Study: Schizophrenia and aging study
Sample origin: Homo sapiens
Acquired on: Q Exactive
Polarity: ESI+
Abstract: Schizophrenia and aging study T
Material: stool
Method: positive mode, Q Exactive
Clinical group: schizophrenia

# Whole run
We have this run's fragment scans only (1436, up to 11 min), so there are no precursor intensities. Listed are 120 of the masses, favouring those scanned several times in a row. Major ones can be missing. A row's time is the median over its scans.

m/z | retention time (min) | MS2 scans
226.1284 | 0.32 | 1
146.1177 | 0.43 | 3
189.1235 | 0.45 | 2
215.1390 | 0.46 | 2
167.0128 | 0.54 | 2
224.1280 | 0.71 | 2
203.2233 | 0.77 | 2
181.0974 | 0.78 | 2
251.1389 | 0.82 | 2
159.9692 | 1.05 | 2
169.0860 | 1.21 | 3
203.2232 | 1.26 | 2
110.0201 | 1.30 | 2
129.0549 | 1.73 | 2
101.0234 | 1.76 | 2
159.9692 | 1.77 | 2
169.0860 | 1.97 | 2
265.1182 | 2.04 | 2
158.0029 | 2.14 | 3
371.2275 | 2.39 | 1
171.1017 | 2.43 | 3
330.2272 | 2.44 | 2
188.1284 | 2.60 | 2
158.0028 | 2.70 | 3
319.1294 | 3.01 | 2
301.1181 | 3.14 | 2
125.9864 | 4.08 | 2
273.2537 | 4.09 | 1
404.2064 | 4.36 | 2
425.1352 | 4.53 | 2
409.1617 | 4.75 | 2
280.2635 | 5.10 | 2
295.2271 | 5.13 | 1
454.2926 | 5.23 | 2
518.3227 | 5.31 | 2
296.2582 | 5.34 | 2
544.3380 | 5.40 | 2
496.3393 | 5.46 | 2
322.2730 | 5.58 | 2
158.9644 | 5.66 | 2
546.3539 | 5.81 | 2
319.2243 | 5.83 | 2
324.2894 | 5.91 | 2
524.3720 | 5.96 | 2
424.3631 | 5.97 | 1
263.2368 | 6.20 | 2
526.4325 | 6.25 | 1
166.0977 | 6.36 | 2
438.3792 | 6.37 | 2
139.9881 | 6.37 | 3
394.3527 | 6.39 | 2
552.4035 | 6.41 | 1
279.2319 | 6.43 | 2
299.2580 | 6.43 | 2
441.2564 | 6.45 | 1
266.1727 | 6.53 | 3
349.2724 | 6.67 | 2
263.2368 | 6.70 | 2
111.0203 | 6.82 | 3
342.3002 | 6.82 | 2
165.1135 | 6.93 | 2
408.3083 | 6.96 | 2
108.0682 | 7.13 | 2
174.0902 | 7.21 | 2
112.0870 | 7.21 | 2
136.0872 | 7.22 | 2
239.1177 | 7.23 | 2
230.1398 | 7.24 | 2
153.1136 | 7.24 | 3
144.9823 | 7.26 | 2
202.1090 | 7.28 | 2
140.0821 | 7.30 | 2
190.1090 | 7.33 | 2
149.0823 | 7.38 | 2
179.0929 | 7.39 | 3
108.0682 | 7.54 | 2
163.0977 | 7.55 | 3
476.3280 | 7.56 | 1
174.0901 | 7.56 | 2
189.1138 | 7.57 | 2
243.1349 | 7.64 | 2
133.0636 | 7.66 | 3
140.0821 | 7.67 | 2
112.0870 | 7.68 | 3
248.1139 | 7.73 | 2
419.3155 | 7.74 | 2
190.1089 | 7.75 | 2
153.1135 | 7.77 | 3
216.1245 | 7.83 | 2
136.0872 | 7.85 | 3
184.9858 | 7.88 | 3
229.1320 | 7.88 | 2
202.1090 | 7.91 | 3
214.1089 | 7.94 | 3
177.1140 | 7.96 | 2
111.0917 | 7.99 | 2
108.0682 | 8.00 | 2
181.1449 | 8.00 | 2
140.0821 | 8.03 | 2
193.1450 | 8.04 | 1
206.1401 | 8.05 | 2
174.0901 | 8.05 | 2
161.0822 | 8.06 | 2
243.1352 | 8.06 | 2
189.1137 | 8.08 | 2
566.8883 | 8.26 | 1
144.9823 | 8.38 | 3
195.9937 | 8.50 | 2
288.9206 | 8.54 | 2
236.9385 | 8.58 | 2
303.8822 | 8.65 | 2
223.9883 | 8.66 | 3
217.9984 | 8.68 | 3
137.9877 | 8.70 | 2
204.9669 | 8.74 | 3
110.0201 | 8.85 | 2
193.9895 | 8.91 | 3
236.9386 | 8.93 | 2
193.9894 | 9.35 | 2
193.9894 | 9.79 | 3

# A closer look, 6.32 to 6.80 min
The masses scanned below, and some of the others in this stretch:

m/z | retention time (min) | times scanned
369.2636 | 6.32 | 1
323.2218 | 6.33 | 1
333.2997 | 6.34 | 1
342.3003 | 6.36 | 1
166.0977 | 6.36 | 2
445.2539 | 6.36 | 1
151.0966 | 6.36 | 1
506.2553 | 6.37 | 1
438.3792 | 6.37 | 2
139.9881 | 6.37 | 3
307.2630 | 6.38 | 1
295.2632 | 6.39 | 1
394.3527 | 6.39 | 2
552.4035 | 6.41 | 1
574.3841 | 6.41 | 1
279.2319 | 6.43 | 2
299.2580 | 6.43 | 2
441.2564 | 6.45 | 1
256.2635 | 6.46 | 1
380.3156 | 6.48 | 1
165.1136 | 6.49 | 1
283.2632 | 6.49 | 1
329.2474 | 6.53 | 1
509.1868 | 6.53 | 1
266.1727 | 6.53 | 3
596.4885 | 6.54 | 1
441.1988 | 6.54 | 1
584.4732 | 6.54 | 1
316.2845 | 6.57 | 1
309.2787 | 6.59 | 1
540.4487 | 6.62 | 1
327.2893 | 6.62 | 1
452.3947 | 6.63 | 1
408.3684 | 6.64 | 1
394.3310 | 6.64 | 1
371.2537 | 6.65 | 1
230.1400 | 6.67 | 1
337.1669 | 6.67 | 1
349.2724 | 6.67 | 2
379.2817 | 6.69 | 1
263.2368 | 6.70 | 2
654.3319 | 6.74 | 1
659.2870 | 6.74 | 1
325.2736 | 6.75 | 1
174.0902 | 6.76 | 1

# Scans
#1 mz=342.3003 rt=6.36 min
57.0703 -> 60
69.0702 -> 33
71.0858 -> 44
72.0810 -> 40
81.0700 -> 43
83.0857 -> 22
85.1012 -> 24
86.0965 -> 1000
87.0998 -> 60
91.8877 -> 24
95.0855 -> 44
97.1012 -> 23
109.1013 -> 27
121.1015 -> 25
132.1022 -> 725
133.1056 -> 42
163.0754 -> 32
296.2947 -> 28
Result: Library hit: Leu-C14:0; C20H39NO3; [M+H]+; CCCCCCCCCCCCCC(=O)NC(CC(C)C)C(=O)O. Chain isomers are possible.
Peaks:
- 296.2947 C19H38NO+ (loss of CH2O2)
- 132.1022 C6H14NO2+
- 109.1013 C8H13+
- 97.1012 C7H13+
- 95.0855 C7H11+
- 86.0965 C5H12N+
- 85.1012 C6H13+
- 83.0857 C6H11+
- 81.0700 C6H9+
- 71.0858 C5H11+
- 69.0702 C5H9+
- 57.0703 C4H9+

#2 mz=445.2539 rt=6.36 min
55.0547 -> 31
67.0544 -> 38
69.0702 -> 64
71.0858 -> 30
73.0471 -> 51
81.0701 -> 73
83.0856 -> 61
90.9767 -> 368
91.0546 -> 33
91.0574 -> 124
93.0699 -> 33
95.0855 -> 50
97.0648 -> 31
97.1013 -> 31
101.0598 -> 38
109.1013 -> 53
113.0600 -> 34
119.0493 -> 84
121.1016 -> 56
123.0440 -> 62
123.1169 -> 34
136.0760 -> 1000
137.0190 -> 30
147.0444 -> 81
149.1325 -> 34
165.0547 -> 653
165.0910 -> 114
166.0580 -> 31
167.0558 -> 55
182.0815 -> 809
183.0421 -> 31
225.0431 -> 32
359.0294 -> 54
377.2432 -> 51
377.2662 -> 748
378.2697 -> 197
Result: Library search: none. No confident formula. Fragments with one fitting formula: 165.0910 C10H13O2+, 136.0760 C8H10NO+, 123.0440 C7H7O2+, 121.1016 C9H13+, 109.1013 C8H13+, 83.0856 C6H11+, 81.0701 C6H9+, 69.0702 C5H9+. Possible markers: 136.0760 (tyrosine immonium).

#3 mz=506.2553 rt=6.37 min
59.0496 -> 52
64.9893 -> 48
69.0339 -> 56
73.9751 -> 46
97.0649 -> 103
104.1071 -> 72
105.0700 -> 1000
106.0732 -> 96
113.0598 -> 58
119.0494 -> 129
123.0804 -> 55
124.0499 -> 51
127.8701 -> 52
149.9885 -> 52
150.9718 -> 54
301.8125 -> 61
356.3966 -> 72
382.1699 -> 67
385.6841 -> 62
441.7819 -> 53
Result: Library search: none. No confident formula. Fragments with one fitting formula: 123.0804 C8H11O+, 113.0598 C6H9O2+, 105.0700 C8H9+, 104.1071 C5H14NO+, 97.0649 C6H9O+, 69.0339 C4H5O+, 59.0496 C3H7O+.

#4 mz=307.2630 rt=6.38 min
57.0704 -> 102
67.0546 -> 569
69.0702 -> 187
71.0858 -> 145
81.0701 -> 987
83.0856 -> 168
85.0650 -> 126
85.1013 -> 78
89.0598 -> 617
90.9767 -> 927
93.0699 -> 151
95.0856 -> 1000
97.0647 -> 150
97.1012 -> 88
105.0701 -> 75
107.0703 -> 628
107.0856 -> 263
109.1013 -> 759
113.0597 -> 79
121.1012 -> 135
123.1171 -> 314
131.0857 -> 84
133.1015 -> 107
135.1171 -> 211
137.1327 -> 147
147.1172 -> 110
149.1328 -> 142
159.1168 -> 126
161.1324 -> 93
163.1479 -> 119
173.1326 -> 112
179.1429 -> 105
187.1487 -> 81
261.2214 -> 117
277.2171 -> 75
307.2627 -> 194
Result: Ion formula C20H35O2+; adduct and structure open. Estimated probability 1.00.
Peaks:
- 307.2627 C20H35O2+ precursor
- 277.2171 C18H29O2+ (loss of C2H6)
- 261.2214 C18H29O+ (loss of C2H6O)
- 179.1429 C12H19O+ (loss of C8H16O)
- 163.1479 C12H19+ (loss of C8H16O2)
- 161.1324 C12H17+ (loss of C8H18O2)
- 159.1168 C12H15+
- 149.1328 C11H17+ (loss of C9H18O2)
- 147.1172 C11H15+ (loss of C9H20O2)
- 137.1327 C10H17+ (loss of C10H18O2)
- 135.1171 C10H15+ (loss of C10H20O2)
- 133.1015 C10H13+ (loss of C10H22O2)
- 131.0857 C10H11+
- 123.1171 C9H15+ (loss of C11H20O2)
- 121.1012 C9H13+ (loss of C11H22O2)
- 113.0597 C6H9O2+ (loss of C14H26)
- 109.1013 C8H13+ (loss of C12H22O2)
- 107.0856 C8H11+
- 105.0701 C8H9+
- 97.1012 C7H13+
- 97.0647 C6H9O+
- 95.0856 C7H11+
- 93.0699 C7H9+
- 85.1013 C6H13+
- 85.0650 C5H9O+
- 83.0856 C6H11+
- 81.0701 C6H9+
- 71.0858 C5H11+
- 69.0702 C5H9+
- 67.0546 C5H7+
- 57.0704 C4H9+

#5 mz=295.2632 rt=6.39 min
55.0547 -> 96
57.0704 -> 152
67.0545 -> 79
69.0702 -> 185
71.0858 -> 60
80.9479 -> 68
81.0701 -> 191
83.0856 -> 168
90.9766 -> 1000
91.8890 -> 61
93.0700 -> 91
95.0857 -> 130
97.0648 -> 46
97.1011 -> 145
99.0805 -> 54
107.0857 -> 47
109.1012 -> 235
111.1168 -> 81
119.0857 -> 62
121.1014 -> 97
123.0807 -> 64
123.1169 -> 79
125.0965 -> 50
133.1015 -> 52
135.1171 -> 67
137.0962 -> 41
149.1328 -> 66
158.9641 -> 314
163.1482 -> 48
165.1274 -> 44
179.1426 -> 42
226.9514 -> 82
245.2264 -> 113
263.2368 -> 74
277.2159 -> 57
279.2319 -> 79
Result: Ion formula C19H35O2+; adduct and structure open. This scan alone may not settle the call. Estimated probability 0.97.
Peaks:
- 279.2319 C18H31O2+ (loss of CH4)
- 263.2368 C18H31O+ (loss of CH4O)
- 245.2264 C18H29+
- 179.1426 C12H19O+ (loss of C7H16O)
- 165.1274 C11H17O+ (loss of C8H18O)
- 163.1482 C12H19+ (loss of C7H16O2)
- 149.1328 C11H17+ (loss of C8H18O2)
- 137.0962 C9H13O+ (loss of C10H22O)
- 135.1171 C10H15+ (loss of C9H20O2)
- 133.1015 C10H13+
- 125.0965 C8H13O+ (loss of C11H22O)
- 123.1169 C9H15+ (loss of C10H20O2)
- 123.0807 C8H11O+ (loss of C11H24O)
- 121.1014 C9H13+ (loss of C10H22O2)
- 119.0857 C9H11+
- 111.1168 C8H15+ (loss of C11H20O2)
- 109.1012 C8H13+ (loss of C11H22O2)
- 107.0857 C8H11+ (loss of C11H24O2)
- 99.0805 C6H11O+ (loss of C13H24O)
- 97.1011 C7H13+ (loss of C12H22O2)
- 97.0648 C6H9O+ (loss of C13H26O)
- 95.0857 C7H11+
- 93.0700 C7H9+
- 83.0856 C6H11+
- 81.0701 C6H9+
- 71.0858 C5H11+
- 69.0702 C5H9+
- 67.0545 C5H7+
- 57.0704 C4H9+
- 55.0547 C4H7+

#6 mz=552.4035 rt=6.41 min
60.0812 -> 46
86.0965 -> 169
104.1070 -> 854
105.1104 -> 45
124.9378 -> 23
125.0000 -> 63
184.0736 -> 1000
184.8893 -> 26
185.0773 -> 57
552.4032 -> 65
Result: Lipid: LPC 20:0 (C28H58NO7P, [M+H]+).
Peaks:
- 552.4032 C28H59NO7P+ precursor
- 184.0736 C5H15NO4P+
- 125.0000 C2H6O4P+
- 104.1070 C5H14NO+
- 86.0965 C5H12N+
- 60.0812 C3H10N+

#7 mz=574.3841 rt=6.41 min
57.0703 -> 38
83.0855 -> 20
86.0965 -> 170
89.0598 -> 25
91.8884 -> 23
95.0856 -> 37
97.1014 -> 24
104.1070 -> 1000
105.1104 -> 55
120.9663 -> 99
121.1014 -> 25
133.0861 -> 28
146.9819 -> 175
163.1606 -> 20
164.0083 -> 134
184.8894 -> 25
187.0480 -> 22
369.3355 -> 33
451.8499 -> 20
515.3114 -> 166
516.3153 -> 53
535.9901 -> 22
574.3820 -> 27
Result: Elutes with scan 6, and the two masses fit one molecule, C28H58NO7P, as [M+H]+ there and [M+Na]+ here. The ion is then C28H58NNaO7P+.
Peaks:
- 574.3820 C28H58NNaO7P+ precursor
- 515.3114 C25H49NaO7P+ (loss of C3H9N)
- 164.0083 C2H8NNaO4P+
- 146.9819 C2H5NaO4P+
- 104.1070 C5H14NO+
- 86.0965 C5H12N+

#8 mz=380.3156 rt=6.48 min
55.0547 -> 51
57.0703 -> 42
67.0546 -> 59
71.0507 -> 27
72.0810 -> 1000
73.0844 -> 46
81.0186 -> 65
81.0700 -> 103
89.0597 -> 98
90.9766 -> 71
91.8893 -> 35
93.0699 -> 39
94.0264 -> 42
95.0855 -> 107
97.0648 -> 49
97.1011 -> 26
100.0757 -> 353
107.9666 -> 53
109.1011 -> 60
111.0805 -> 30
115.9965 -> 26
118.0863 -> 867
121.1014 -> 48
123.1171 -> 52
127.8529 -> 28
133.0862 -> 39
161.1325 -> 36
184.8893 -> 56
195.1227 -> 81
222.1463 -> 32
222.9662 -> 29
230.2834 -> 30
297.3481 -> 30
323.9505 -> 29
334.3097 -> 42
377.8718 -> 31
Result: C23H41NO3, [M+H]+: FA 18:2 amide of norvaline or an isomer (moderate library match). Compound class: N-acyl amide.
Peaks:
- 334.3097 C22H40NO+ (loss of CH2O2)
- 161.1325 C12H17+
- 123.1171 C9H15+
- 121.1014 C9H13+
- 118.0863 C5H12NO2+
- 109.1011 C8H13+
- 100.0757 C5H10NO+
- 97.1011 C7H13+
- 97.0648 C6H9O+
- 95.0855 C7H11+
- 93.0699 C7H9+
- 81.0700 C6H9+
- 72.0810 C4H10N+
- 67.0546 C5H7+
- 57.0703 C4H9+
- 55.0547 C4H7+

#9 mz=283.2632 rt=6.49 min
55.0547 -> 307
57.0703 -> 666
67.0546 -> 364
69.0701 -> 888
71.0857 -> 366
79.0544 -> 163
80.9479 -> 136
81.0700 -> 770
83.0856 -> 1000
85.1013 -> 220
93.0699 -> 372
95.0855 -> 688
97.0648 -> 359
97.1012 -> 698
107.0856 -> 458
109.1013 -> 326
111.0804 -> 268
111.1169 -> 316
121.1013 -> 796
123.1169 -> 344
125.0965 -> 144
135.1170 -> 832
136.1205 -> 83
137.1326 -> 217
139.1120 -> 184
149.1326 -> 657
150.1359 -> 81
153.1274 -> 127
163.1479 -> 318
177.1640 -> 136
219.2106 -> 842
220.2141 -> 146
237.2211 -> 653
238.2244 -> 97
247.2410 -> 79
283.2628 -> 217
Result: Ion formula C18H35O2+; adduct and structure open. Estimated probability 1.00.
Peaks:
- 283.2628 C18H35O2+ precursor
- 237.2211 C16H29O+ (loss of C2H6O)
- 219.2106 C16H27+
- 153.1274 C10H17O+ (loss of C8H18O)
- 149.1326 C11H17+
- 139.1120 C9H15O+ (loss of C9H20O)
- 137.1326 C10H17+ (loss of C8H18O2)
- 135.1170 C10H15+
- 125.0965 C8H13O+ (loss of C10H22O)
- 123.1169 C9H15+ (loss of C9H20O2)
- 121.1013 C9H13+
- 111.1169 C8H15+ (loss of C10H20O2)
- 111.0804 C7H11O+ (loss of C11H24O)
- 109.1013 C8H13+ (loss of C10H22O2)
- 107.0856 C8H11+
- 97.1012 C7H13+ (loss of C11H22O2)
- 97.0648 C6H9O+ (loss of C12H26O)
- 95.0855 C7H11+ (loss of C11H24O2)
- 93.0699 C7H9+
- 85.1013 C6H13+ (loss of C12H22O2)
- 83.0856 C6H11+
- 81.0700 C6H9+
- 79.0544 C6H7+
- 71.0857 C5H11+
- 69.0701 C5H9+
- 67.0546 C5H7+
- 57.0703 C4H9+
- 55.0547 C4H7+

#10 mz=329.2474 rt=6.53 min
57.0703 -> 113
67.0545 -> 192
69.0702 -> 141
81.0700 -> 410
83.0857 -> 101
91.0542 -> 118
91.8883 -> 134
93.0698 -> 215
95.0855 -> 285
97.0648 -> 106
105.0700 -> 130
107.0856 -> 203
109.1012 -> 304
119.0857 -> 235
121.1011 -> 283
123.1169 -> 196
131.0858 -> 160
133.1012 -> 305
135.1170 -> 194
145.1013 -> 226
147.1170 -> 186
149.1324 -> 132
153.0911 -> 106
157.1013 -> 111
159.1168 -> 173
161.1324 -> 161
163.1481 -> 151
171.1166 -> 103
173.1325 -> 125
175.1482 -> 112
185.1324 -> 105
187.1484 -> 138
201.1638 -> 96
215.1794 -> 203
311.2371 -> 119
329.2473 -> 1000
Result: Ion formula C22H33O2+; adduct and structure open. Estimated probability 1.00. Class: Fatty Acyls.
Peaks:
- 329.2473 C22H33O2+ precursor
- 311.2371 C22H31O+ (loss of H2O)
- 215.1794 C16H23+ (loss of C6H10O2)
- 201.1638 C15H21+ (loss of C7H12O2)
- 187.1484 C14H19+ (loss of C8H14O2)
- 185.1324 C14H17+ (loss of C8H16O2)
- 175.1482 C13H19+ (loss of C9H14O2)
- 173.1325 C13H17+ (loss of C9H16O2)
- 171.1166 C13H15+ (loss of C9H18O2)
- 163.1481 C12H19+ (loss of C10H14O2)
- 161.1324 C12H17+ (loss of C10H16O2)
- 159.1168 C12H15+ (loss of C10H18O2)
- 157.1013 C12H13+ (loss of C10H20O2)
- 153.0911 C9H13O2+ (loss of C13H20)
- 149.1324 C11H17+ (loss of C11H16O2)
- 147.1170 C11H15+ (loss of C11H18O2)
- 145.1013 C11H13+ (loss of C11H20O2)
- 135.1170 C10H15+ (loss of C12H18O2)
- 133.1012 C10H13+ (loss of C12H20O2)
- 131.0858 C10H11+ (loss of C12H22O2)
- 123.1169 C9H15+
- 121.1011 C9H13+
- 119.0857 C9H11+
- 109.1012 C8H13+
- 107.0856 C8H11+
- 105.0700 C8H9+
- 97.0648 C6H9O+
- 95.0855 C7H11+
- 93.0698 C7H9+
- 91.0542 C7H7+
- 83.0857 C6H11+
- 81.0700 C6H9+
- 69.0702 C5H9+
- 67.0545 C5H7+
- 57.0703 C4H9+

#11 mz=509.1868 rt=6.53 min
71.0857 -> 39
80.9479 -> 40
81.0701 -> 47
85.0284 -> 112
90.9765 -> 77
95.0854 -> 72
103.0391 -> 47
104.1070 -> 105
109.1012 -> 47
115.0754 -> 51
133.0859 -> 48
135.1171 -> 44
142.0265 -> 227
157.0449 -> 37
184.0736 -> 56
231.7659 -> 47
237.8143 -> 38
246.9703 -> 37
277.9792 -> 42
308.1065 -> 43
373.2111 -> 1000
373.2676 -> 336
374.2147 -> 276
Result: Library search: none. No confident formula. Fragments with one fitting formula: 115.0754 C6H11O2+, 104.1070 C5H14NO+, 95.0854 C7H11+, 85.0284 C4H5O2+.

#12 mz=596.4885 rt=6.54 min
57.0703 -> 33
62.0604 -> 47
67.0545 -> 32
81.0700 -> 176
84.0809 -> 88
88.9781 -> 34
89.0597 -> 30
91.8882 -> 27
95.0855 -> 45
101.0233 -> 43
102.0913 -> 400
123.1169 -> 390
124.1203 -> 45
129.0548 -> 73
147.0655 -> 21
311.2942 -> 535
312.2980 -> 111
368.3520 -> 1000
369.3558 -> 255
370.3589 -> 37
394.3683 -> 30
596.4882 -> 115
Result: Ion formula C35H66NO6+; adduct and structure open. Estimated probability 0.92.
Peaks:
- 596.4882 C35H66NO6+ precursor
- 368.3520 C23H46NO2+
- 311.2942 C20H39O2+
- 129.0548 C6H9O3+
- 123.1169 C9H15+
- 102.0913 C5H12NO+
- 101.0233 C4H5O3+
- 95.0855 C7H11+
- 84.0809 C5H10N+
- 81.0700 C6H9+
- 62.0604 C2H8NO+

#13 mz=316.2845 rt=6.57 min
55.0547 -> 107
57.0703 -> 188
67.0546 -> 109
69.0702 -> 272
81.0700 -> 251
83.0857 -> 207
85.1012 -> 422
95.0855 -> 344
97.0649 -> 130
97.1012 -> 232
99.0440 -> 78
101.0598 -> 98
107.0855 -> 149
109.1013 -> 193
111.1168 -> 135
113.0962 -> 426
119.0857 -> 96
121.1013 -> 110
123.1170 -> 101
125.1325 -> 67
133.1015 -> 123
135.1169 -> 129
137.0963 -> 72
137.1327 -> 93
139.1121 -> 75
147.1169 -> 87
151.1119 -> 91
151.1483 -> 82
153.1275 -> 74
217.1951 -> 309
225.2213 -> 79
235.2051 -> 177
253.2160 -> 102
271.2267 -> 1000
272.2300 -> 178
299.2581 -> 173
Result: Ion formula C18H38NO3+; adduct and structure open. Estimated probability 1.00.
Peaks:
- 299.2581 C18H35O3+ (loss of NH3)
- 271.2267 C16H31O3+ (loss of C2H7N)
- 253.2160 C16H29O2+
- 235.2051 C16H27O+
- 225.2213 C15H29O+ (loss of C3H9NO2)
- 217.1951 C16H25+
- 153.1275 C10H17O+
- 151.1483 C11H19+
- 151.1119 C10H15O+
- 147.1169 C11H15+
- 139.1121 C9H15O+
- 137.1327 C10H17+
- 137.0963 C9H13O+
- 135.1169 C10H15+
- 133.1015 C10H13+
- 125.1325 C9H17+ (loss of C9H21NO3)
- 123.1170 C9H15+
- 121.1013 C9H13+
- 119.0857 C9H11+
- 113.0962 C7H13O+
- 111.1168 C8H15+
- 109.1013 C8H13+
- 107.0855 C8H11+
- 101.0598 C5H9O2+
- 99.0440 C5H7O2+
- 97.1012 C7H13+
- 97.0649 C6H9O+
- 95.0855 C7H11+
- 85.1012 C6H13+
- 83.0857 C6H11+
- 81.0700 C6H9+
- 69.0702 C5H9+
- 67.0546 C5H7+
- 57.0703 C4H9+
- 55.0547 C4H7+

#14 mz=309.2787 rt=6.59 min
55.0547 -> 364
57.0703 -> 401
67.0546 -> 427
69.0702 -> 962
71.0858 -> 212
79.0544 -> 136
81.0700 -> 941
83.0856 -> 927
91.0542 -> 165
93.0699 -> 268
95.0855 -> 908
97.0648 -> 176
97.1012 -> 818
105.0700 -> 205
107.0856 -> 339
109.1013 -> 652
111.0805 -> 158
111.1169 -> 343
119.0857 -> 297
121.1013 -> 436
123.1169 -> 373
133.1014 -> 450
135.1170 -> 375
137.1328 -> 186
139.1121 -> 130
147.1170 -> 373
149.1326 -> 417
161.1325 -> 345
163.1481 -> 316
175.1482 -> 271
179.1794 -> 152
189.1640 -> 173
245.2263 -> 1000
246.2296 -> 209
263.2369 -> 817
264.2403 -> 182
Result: C20H37O2+; most likely C20H36O2 as [M+H]+. No structure assigned. Estimated probability 0.70. Class: Fatty Acyls.
Peaks:
- 263.2369 C18H31O+ (loss of C2H6O)
- 245.2263 C18H29+
- 179.1794 C13H23+ (loss of C7H14O2)
- 163.1481 C12H19+ (loss of C8H18O2)
- 161.1325 C12H17+
- 149.1326 C11H17+ (loss of C9H20O2)
- 147.1170 C11H15+
- 139.1121 C9H15O+ (loss of C11H22O)
- 137.1328 C10H17+ (loss of C10H20O2)
- 135.1170 C10H15+ (loss of C10H22O2)
- 133.1014 C10H13+
- 123.1169 C9H15+ (loss of C11H22O2)
- 121.1013 C9H13+ (loss of C11H24O2)
- 119.0857 C9H11+
- 111.1169 C8H15+ (loss of C12H22O2)
- 111.0805 C7H11O+ (loss of C13H26O)
- 109.1013 C8H13+
- 107.0856 C8H11+
- 105.0700 C8H9+
- 97.1012 C7H13+
- 97.0648 C6H9O+
- 95.0855 C7H11+
- 93.0699 C7H9+
- 91.0542 C7H7+
- 83.0856 C6H11+
- 81.0700 C6H9+
- 79.0544 C6H7+
- 71.0858 C5H11+
- 69.0702 C5H9+
- 67.0546 C5H7+
- 57.0703 C4H9+
- 55.0547 C4H7+

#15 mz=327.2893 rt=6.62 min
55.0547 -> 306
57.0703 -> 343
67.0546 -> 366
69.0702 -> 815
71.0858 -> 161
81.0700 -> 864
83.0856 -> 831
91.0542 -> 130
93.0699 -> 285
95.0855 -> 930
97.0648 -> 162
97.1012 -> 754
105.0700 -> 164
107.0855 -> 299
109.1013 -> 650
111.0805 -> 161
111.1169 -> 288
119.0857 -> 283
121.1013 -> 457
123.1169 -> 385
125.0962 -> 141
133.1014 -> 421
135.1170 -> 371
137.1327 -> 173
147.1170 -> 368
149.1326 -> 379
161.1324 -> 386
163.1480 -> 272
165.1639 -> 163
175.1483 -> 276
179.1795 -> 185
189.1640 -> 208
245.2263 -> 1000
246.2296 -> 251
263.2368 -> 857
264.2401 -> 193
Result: Ion formula C20H39O3+; adduct and structure open. Estimated probability 1.00. Class: Fatty Acyls.
Peaks:
- 263.2368 C18H31O+
- 245.2263 C18H29+
- 179.1795 C13H23+ (loss of C7H16O3)
- 175.1483 C13H19+
- 165.1639 C12H21+ (loss of C8H18O3)
- 163.1480 C12H19+
- 161.1324 C12H17+
- 149.1326 C11H17+
- 147.1170 C11H15+
- 137.1327 C10H17+ (loss of C10H22O3)
- 135.1170 C10H15+
- 133.1014 C10H13+
- 125.0962 C8H13O+
- 123.1169 C9H15+
- 121.1013 C9H13+
- 119.0857 C9H11+
- 111.1169 C8H15+
- 111.0805 C7H11O+
- 109.1013 C8H13+
- 107.0855 C8H11+
- 105.0700 C8H9+
- 97.1012 C7H13+
- 97.0648 C6H9O+
- 95.0855 C7H11+
- 93.0699 C7H9+
- 91.0542 C7H7+
- 83.0856 C6H11+
- 81.0700 C6H9+
- 71.0858 C5H11+
- 69.0702 C5H9+
- 67.0546 C5H7+
- 57.0703 C4H9+
- 55.0547 C4H7+

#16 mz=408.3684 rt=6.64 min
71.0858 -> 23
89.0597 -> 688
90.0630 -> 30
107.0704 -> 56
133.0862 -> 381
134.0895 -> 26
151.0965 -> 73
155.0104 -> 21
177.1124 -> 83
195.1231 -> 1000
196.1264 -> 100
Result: Tentatively 2-[2-[2-(2-tetradecoxyethoxy)ethoxy]ethoxy]ethanol, CCCCCCCCCCCCCCOCCOCCOCCOCCO or a related isomer (C22H46O5, [M+NH4]+). Estimated probability 0.63.
Peaks:
- 195.1231 C8H19O5+
- 151.0965 C6H15O4+
- 107.0704 C4H11O3+

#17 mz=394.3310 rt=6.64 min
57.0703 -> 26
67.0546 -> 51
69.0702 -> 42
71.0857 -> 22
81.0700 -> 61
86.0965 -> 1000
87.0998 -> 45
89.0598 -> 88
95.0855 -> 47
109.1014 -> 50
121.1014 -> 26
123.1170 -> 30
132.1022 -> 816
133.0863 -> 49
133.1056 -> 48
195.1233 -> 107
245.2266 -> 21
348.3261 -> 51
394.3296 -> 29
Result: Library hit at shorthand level: FA 18:2 amide of leucine | C24H43NO3 | [M+H]+. The chain is known only by its carbons and double bonds.
Peaks:
- 394.3296 C24H44NO3+ precursor
- 348.3261 C23H42NO+ (loss of CH2O2)
- 245.2266 C18H29+ (loss of C6H15NO3)
- 132.1022 C6H14NO2+
- 123.1170 C9H15+
- 121.1014 C9H13+
- 109.1014 C8H13+
- 95.0855 C7H11+
- 86.0965 C5H12N+
- 81.0700 C6H9+
- 69.0702 C5H9+
- 67.0546 C5H7+
- 57.0703 C4H9+

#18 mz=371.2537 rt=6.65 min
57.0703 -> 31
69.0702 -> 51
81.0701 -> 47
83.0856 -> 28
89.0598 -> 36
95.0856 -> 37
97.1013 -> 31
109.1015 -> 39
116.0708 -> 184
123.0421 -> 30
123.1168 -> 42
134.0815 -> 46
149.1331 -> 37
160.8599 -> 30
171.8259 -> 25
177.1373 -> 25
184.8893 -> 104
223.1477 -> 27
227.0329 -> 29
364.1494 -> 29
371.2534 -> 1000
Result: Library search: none. No confident formula. Fragments with one fitting formula: 134.0815 C5H12NO3+, 123.1168 C9H15+, 116.0708 C5H10NO2+, 109.1015 C8H13+, 97.1013 C7H13+, 95.0856 C7H11+, 89.0598 C4H9O2+, 83.0856 C6H11+, 81.0701 C6H9+, 69.0702 C5H9+, 57.0703 C4H9+. Possible markers: 89.0598 (polyethylene glycol unit).

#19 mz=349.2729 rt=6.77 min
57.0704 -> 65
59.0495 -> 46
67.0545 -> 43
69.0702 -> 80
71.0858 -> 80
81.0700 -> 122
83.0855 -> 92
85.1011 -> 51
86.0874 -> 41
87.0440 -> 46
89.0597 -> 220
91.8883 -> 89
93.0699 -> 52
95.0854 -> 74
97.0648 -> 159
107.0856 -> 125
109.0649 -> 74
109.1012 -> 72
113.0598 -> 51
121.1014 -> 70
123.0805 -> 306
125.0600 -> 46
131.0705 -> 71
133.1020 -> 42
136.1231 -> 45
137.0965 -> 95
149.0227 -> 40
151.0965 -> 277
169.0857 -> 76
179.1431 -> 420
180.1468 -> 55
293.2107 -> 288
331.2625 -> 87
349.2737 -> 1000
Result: C22H37O3+; most likely C22H36O3 as [M+H]+. No structure assigned. Estimated probability 0.81.
Peaks:
- 349.2737 C22H37O3+ precursor
- 331.2625 C22H35O2+ (loss of H2O)
- 293.2107 C18H29O3+ (loss of C4H8)
- 179.1431 C12H19O+ (loss of C10H18O2)
- 169.0857 C9H13O3+ (loss of C13H24)
- 137.0965 C9H13O+
- 133.1020 C10H13+
- 131.0705 C6H11O3+
- 125.0600 C7H9O2+
- 123.0805 C8H11O+
- 121.1014 C9H13+
- 113.0598 C6H9O2+
- 109.1012 C8H13+
- 109.0649 C7H9O+
- 107.0856 C8H11+
- 97.0648 C6H9O+
- 95.0854 C7H11+
- 93.0699 C7H9+
- 87.0440 C4H7O2+
- 85.1011 C6H13+
- 83.0855 C6H11+
- 81.0700 C6H9+
- 71.0858 C5H11+
- 69.0702 C5H9+
- 67.0545 C5H7+
- 59.0495 C3H7O+
- 57.0704 C4H9+
Chance of each structure for C22H36O3 [M+H]+:
- 12,15-Epoxy-13,14-dimethyleicosa-10,12,14-trienoic acid, CCCCCc1oc(C=CCCCCCCCCC(=O)O)c(C)c1C, p=0.29
- other, p=0.71

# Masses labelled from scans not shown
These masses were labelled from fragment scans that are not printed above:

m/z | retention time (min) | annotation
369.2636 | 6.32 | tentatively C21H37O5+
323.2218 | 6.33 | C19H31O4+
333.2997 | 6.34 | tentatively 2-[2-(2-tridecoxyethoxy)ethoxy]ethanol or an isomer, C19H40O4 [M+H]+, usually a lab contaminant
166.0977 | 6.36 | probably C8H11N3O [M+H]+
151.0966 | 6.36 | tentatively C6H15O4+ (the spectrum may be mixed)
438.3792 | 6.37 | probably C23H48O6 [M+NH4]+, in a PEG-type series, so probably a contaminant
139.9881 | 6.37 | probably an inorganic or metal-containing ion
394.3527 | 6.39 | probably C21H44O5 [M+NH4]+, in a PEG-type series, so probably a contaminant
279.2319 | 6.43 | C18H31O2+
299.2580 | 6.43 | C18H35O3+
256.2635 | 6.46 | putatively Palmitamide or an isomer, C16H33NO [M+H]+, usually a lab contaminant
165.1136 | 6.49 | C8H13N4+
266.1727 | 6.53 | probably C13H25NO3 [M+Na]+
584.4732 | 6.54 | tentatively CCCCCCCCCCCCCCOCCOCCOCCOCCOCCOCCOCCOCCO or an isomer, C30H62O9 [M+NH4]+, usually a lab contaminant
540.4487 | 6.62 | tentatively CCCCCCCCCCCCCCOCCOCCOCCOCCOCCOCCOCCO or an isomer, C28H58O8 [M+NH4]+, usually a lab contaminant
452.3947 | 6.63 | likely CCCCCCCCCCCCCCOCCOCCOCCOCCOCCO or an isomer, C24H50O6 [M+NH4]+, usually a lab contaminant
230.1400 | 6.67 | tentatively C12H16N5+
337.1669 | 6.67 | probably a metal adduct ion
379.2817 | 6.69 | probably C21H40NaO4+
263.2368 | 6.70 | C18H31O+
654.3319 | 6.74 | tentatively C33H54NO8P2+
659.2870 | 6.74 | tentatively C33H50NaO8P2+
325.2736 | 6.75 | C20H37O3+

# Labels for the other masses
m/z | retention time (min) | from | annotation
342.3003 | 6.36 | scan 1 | putatively Leu-C14:0 or an isomer, C20H39NO3 [M+H]+
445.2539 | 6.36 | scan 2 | unlabelled
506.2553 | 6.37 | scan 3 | unlabelled
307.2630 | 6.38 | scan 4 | C20H35O2+
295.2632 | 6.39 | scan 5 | probably C19H35O2+
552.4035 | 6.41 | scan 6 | LPC 20:0, C28H58NO7P [M+H]+
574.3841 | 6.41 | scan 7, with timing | probably [M+Na]+ of the molecule that gives 552.4035 (LPC 20:0)
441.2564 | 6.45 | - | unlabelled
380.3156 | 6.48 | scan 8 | tentatively FA 18:2 amide of norvaline or an isomer, C23H41NO3 [M+H]+
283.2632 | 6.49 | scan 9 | C18H35O2+
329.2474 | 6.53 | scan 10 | C22H33O2+
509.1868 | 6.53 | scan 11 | unlabelled
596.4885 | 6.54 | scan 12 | C35H66NO6+
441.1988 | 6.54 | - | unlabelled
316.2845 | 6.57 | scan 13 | C18H38NO3+
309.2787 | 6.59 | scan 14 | probably C20H36O2 [M+H]+
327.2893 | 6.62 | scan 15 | C20H39O3+
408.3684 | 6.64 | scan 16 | tentatively 2-[2-[2-(2-tetradecoxyethoxy)ethoxy]ethoxy]ethanol or an isomer, C22H46O5 [M+NH4]+, usually a lab contaminant
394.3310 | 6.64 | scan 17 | putatively FA 18:2 amide of leucine, C24H43NO3 [M+H]+
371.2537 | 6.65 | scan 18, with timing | probably [M+Na]+ of the molecule that gives 349.2724 (C22H36O3)
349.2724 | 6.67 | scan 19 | probably C22H36O3 [M+H]+
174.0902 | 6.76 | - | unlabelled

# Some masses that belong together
- At 6.41 min, 2 masses probably come from one molecule, LPC 20:0 (C28H58NO7P): 552.4035 [M+H]+ and 574.3841 [M+Na]+.
- At 6.67 min, 2 masses probably come from one molecule, C22H36O3: 349.2724 [M+H]+ and 371.2537 [M+Na]+.